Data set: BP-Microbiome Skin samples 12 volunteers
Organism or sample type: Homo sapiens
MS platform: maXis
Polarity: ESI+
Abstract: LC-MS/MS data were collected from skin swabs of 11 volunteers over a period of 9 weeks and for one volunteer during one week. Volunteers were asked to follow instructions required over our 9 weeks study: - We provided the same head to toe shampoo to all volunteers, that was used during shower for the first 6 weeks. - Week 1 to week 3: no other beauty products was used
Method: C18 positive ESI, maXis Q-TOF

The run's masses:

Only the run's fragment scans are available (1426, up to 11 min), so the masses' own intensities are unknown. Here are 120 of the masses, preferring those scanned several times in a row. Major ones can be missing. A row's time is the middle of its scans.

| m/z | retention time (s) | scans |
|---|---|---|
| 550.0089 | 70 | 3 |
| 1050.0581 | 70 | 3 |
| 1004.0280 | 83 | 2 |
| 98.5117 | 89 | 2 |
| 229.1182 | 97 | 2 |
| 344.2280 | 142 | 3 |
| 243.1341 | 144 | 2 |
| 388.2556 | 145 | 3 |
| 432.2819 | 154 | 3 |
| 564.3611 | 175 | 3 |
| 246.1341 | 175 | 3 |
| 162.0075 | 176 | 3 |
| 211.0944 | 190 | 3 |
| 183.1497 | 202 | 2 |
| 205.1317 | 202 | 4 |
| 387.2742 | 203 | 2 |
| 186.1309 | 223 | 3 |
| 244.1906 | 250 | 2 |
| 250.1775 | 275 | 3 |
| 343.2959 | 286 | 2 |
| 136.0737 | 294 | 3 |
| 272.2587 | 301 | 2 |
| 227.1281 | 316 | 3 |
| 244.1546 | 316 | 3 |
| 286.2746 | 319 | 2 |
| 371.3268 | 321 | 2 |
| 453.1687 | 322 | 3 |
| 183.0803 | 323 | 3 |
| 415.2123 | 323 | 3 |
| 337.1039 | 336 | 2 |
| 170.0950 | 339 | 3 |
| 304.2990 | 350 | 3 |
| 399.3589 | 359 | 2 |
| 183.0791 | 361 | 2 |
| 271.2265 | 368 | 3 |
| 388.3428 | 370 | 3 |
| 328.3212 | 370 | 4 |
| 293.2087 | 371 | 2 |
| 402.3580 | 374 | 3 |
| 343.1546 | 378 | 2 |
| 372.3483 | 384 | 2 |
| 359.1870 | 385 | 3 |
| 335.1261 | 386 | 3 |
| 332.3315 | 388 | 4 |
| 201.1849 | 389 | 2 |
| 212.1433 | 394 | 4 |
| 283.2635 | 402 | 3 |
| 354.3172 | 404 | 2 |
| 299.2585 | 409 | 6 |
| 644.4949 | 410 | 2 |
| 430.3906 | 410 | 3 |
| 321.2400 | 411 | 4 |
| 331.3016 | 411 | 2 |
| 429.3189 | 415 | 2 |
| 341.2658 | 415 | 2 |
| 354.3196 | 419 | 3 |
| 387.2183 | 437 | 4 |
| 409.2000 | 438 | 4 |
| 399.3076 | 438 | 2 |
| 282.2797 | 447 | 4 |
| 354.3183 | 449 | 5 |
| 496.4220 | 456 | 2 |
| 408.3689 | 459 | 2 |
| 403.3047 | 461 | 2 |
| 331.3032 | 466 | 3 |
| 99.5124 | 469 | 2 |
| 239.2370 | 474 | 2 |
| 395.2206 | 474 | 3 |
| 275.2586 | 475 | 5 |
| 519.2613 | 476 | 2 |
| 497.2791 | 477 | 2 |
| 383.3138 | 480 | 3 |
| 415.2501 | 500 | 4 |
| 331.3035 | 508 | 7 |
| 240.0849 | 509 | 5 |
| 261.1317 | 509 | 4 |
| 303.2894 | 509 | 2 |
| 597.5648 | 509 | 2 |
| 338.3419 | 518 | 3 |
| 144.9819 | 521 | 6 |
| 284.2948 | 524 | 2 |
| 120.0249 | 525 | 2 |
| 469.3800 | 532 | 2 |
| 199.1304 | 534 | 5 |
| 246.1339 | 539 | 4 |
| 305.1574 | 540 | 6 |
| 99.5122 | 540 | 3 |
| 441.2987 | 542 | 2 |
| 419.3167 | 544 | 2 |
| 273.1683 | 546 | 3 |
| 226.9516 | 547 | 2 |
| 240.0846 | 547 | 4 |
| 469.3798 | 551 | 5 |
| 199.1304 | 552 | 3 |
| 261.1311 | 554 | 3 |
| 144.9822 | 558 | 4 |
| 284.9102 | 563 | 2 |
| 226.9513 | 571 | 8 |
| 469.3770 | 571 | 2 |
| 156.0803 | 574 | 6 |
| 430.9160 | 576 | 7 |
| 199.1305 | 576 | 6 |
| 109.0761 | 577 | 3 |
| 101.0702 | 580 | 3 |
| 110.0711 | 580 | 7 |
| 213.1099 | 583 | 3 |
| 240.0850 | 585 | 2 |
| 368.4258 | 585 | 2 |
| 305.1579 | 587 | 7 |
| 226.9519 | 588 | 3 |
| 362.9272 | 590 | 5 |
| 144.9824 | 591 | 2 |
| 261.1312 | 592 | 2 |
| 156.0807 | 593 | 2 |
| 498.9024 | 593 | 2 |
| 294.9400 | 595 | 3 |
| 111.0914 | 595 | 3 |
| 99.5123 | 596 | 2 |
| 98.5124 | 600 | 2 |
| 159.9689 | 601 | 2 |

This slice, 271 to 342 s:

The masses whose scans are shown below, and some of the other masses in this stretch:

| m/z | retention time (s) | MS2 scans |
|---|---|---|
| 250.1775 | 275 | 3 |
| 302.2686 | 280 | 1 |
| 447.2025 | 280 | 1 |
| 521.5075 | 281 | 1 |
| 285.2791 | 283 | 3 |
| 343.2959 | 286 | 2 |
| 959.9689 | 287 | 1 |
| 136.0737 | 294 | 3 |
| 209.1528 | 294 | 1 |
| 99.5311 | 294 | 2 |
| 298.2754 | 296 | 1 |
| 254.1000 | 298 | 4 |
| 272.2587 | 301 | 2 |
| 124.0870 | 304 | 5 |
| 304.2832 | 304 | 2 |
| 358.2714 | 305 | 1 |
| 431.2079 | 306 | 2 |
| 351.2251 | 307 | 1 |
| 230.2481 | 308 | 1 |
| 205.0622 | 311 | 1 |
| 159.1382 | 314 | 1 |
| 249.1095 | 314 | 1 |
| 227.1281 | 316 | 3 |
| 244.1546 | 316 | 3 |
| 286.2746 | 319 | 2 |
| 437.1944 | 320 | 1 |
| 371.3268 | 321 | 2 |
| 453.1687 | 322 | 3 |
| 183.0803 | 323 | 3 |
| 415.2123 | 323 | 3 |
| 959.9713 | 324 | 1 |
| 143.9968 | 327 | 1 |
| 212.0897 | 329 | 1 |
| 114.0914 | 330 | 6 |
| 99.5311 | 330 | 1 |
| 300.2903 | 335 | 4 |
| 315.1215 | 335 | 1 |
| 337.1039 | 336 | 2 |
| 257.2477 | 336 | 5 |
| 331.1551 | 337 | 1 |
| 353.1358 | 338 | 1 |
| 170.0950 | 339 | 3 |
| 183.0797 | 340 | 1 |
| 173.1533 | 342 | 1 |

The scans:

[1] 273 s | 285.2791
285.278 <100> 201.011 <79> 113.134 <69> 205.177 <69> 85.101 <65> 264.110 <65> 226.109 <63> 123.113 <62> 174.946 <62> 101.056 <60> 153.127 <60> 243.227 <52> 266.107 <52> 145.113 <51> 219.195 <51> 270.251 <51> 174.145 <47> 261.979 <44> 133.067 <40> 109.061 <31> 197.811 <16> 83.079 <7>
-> Best ion formula, uncertain: C18H37O2+. A better scan would help confirm this. Much of the strong signal is not assigned to this ion.

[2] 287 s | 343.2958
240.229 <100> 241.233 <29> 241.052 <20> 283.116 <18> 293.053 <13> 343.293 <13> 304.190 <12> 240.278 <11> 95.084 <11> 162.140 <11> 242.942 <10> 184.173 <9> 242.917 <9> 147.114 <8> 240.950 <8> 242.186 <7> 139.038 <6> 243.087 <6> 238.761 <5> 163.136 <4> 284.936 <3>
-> Composition C19H39N2O3+; not identified further. Much of the strong signal is not assigned to this ion.

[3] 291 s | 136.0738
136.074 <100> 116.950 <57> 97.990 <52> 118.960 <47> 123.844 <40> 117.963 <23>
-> Best ion formula, uncertain: C6H11NNaO+. Another ion of the same compound would help confirm this. Much of the strong signal is not assigned to this ion.

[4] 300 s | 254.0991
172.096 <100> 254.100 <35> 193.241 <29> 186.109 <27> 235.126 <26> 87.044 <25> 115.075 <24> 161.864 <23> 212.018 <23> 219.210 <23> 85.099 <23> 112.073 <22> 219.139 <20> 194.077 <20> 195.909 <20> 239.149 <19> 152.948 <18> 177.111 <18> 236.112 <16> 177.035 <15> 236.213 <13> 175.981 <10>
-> Mass differences fit C2H4O2 to 194.077. By mass alone: 87.044 C4H7O2+. Formula: undetermined. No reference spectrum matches.

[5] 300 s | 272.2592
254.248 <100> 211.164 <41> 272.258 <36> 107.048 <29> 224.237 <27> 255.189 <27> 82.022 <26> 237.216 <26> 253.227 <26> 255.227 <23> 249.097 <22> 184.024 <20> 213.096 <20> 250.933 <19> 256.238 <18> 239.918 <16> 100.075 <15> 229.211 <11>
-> Composition C16H34NO2+; not identified further. Much of the strong signal is not assigned to this ion.

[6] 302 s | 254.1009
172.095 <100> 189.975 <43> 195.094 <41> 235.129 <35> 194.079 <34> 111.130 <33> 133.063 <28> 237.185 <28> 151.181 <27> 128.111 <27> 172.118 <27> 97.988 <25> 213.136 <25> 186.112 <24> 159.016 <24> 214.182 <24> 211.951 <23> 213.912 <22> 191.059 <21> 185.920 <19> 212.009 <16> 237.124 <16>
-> Mass differences fit C2H4O2 to 194.079. By mass alone: 172.118 C6H14N5O+. Formula: undetermined. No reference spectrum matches.

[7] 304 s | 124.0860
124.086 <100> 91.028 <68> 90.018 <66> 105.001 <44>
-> Composition C6H10N3+; not identified further. A better scan would help confirm this.

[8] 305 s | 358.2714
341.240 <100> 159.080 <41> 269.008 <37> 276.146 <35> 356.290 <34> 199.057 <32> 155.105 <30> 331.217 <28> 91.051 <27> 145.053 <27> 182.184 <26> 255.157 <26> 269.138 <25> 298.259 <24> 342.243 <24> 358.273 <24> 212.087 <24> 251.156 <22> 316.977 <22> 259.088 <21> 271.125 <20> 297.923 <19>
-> Composition C18H36N3O4+; not identified further. A better scan would help confirm this. Much of the strong signal is not assigned to this ion.

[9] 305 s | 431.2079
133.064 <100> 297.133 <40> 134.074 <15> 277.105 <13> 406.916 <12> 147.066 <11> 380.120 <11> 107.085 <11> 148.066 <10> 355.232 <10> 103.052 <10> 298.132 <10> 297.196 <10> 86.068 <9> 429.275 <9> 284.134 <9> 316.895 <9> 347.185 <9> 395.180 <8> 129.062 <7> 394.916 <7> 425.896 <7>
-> Best ion formula, uncertain: C24H31O7+. A better scan would help confirm this.
Peak assignments:
  107.085 = C8H11+
  133.064 = C9H9O+
  147.066 = C6H11O4+
  277.105 = C15H17O5+ (C9H14O2 lost)
  297.133 = C15H21O6+ (C9H10O lost)
  347.185 = C20H27O5+ (C4H4O2 lost)

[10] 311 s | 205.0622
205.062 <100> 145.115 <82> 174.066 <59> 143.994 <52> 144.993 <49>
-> Composition C13H10NaO+; not identified further. Another ion of the same compound would help confirm this.

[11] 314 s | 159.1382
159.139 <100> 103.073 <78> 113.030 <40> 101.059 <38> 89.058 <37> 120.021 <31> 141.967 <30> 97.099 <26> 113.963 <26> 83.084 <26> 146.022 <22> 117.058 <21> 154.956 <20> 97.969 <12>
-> Best ion formula, uncertain: C9H19O2+. Much of the strong signal is not assigned to this ion.

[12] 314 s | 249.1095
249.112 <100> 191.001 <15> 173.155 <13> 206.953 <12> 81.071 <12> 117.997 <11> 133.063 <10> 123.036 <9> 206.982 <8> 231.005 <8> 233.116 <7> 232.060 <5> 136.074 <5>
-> Best ion formula, uncertain: C12H18NaO4+. Another ion of the same compound would help confirm this.

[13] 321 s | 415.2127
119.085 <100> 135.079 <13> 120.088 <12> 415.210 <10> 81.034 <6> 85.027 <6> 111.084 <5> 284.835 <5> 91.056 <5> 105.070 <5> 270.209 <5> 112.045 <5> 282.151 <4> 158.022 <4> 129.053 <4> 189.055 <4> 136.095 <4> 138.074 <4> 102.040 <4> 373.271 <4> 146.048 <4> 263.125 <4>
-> Ion C24H31O6+, likely [M+H]+ of C24H30O6; structure open.
Peak assignments:
  81.034 = C5H5O+
  85.027 = C4H5O2+
  105.070 = C8H9+
  119.085 = C9H11+
  135.079 = C9H11O+
  189.055 = C11H9O3+
  415.210 = C24H31O6+ (precursor)

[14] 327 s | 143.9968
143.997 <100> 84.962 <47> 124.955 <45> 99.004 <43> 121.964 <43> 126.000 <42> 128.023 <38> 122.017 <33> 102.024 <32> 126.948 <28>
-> Likely inorganic or metal-containing ion. A better scan would help confirm this.

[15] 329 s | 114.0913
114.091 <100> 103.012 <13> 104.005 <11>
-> Composition C6H12NO+; not identified further. A better scan would help confirm this.

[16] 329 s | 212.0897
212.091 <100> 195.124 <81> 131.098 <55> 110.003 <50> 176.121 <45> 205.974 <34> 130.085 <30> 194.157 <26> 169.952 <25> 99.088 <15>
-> Composition C8H15NNaO4+; not identified further. Another ion of the same compound would help confirm this. Much of the strong signal is not assigned to this ion.

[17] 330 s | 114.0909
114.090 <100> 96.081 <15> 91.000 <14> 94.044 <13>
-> Ion C6H12NO+, likely [M+H]+ of C6H11NO; structure open.

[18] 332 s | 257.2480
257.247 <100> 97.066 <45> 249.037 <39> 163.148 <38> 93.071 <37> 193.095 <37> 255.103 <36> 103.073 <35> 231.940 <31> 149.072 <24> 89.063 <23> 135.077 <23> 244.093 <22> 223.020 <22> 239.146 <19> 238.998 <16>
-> Best ion formula, uncertain: C16H33O2+. A better scan would help confirm this. Much of the strong signal is not assigned to this ion.

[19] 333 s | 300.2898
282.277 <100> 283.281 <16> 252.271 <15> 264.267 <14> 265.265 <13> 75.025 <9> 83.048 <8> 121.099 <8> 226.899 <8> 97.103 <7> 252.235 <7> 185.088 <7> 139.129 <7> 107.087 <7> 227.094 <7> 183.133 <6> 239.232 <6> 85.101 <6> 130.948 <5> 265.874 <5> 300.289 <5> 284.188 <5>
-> Composition C18H38NO2+; not identified further.
Peak assignments:
  83.048 = C5H7O+
  85.101 = C6H13+
  252.271 = C17H34N+ (CH4O2 lost)
  264.267 = C18H34N+ (2 H2O lost)
  282.277 = C18H36NO+ (H2O lost)
  300.289 = C18H38NO2+ (precursor)

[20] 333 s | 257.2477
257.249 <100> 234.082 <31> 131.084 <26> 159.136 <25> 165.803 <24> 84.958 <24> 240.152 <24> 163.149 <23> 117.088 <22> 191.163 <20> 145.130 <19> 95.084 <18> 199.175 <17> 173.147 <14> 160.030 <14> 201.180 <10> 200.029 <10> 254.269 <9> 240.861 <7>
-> Best ion formula, uncertain: C16H33O2+.

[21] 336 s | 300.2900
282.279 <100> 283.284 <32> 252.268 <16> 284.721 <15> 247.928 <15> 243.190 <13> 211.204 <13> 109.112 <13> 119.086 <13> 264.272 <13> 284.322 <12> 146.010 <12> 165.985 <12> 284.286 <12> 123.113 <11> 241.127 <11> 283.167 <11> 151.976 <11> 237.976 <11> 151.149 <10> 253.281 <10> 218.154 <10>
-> Composition C18H38NO2+; not identified further.
Peak assignments:
  119.086 = C9H11+
  151.149 = C11H19+
  211.204 = C14H27O+ (C4H11NO lost)
  252.268 = C17H34N+ (CH4O2 lost)
  282.279 = C18H36NO+ (H2O lost)

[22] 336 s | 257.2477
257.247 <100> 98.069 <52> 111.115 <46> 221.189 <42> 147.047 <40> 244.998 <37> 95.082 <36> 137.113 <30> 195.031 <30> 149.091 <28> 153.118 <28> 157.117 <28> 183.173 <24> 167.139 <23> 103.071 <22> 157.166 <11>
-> Best ion formula, uncertain: C16H33O2+. A better scan would help confirm this. Much of the strong signal is not assigned to this ion.

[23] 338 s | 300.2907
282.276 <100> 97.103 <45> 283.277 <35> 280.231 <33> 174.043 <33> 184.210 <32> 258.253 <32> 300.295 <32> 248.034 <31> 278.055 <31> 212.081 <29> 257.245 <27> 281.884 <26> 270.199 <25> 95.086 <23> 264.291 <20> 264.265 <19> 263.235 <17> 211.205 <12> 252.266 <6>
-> Composition C18H38NO2+; not identified further. Much of the strong signal is not assigned to this ion.

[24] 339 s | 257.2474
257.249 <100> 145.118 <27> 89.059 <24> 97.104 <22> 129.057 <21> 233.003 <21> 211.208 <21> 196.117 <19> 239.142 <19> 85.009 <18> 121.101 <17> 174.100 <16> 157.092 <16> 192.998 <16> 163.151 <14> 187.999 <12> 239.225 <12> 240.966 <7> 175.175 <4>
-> Best ion formula, uncertain: C16H33O2+. Much of the strong signal is not assigned to this ion.

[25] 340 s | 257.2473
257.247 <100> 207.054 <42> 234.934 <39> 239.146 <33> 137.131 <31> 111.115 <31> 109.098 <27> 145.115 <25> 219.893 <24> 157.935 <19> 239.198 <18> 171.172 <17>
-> Best ion formula, uncertain: C16H33O2+. A better scan would help confirm this.

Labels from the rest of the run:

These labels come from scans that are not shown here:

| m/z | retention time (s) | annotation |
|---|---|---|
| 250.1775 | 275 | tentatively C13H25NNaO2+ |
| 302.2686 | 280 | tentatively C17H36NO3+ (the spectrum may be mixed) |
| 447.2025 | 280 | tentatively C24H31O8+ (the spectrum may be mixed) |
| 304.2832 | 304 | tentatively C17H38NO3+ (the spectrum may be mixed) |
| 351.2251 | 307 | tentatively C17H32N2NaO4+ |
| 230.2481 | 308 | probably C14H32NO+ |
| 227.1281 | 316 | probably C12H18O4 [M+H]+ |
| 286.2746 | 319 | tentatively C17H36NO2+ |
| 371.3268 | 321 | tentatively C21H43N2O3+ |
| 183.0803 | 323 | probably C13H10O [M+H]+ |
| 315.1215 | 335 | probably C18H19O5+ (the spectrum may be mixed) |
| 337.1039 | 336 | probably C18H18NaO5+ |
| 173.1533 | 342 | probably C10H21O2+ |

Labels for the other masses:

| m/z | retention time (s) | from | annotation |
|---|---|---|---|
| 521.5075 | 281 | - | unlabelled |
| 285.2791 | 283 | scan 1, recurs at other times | tentatively C18H37O2+ (the spectrum may be mixed) (perhaps background, or a peak's tail) |
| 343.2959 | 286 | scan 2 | probably C19H39N2O3+ (the spectrum may be mixed) |
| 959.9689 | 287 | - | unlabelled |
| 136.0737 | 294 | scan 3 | tentatively C6H11NNaO+ (the spectrum may be mixed) |
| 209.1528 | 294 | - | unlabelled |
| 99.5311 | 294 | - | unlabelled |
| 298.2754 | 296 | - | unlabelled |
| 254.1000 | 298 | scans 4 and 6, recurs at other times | unlabelled (perhaps background, or a peak's tail) |
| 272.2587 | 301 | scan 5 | probably C16H34NO2+ (the spectrum may be mixed) |
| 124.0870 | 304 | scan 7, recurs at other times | probably C6H10N3+ (perhaps background, or a peak's tail) |
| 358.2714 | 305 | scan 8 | probably C18H36N3O4+ (the spectrum may be mixed) |
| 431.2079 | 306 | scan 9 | tentatively C24H31O7+ |
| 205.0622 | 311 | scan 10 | probably C13H10NaO+ |
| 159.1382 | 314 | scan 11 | tentatively C9H19O2+ (the spectrum may be mixed) |
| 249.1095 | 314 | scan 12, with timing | probably [M+Na]+ of the molecule that gives 227.1281 (C12H18O4) |
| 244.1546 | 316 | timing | probably [M+NH4]+ of the molecule that gives 227.1281 (C12H18O4) |
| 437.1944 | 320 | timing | probably [M+Na]+ of the molecule that gives 415.2123 (C24H30O6) |
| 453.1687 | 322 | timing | probably [M+K]+ of the molecule that gives 415.2123 (C24H30O6) |
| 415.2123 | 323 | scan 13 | probably C24H30O6 [M+H]+ |
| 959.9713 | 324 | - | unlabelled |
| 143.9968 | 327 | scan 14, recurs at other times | probably an inorganic or metal-containing ion (perhaps background, or a peak's tail) |
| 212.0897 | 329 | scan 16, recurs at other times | probably C8H15NNaO4+ (the spectrum may be mixed) (perhaps background, or a peak's tail) |
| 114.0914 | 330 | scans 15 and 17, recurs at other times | probably C6H11NO [M+H]+ (perhaps background, or a peak's tail) |
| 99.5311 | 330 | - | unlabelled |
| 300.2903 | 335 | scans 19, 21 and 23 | C18H38NO2+ |
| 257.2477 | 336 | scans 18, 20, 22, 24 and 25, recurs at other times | tentatively C16H33O2+ (the spectrum may be mixed) (perhaps background, or a peak's tail) |
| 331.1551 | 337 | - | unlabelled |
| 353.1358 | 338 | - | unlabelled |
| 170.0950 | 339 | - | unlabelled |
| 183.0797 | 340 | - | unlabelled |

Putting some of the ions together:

- At 316 s, 3 masses probably come from one molecule, C12H18O4: 227.1281 [M+H]+, 249.1095 [M+Na]+ and 244.1546 [M+NH4]+.
- At 323 s, 3 masses probably come from one molecule, C24H30O6: 415.2123 [M+H]+, 437.1944 [M+Na]+ and 453.1687 [M+K]+.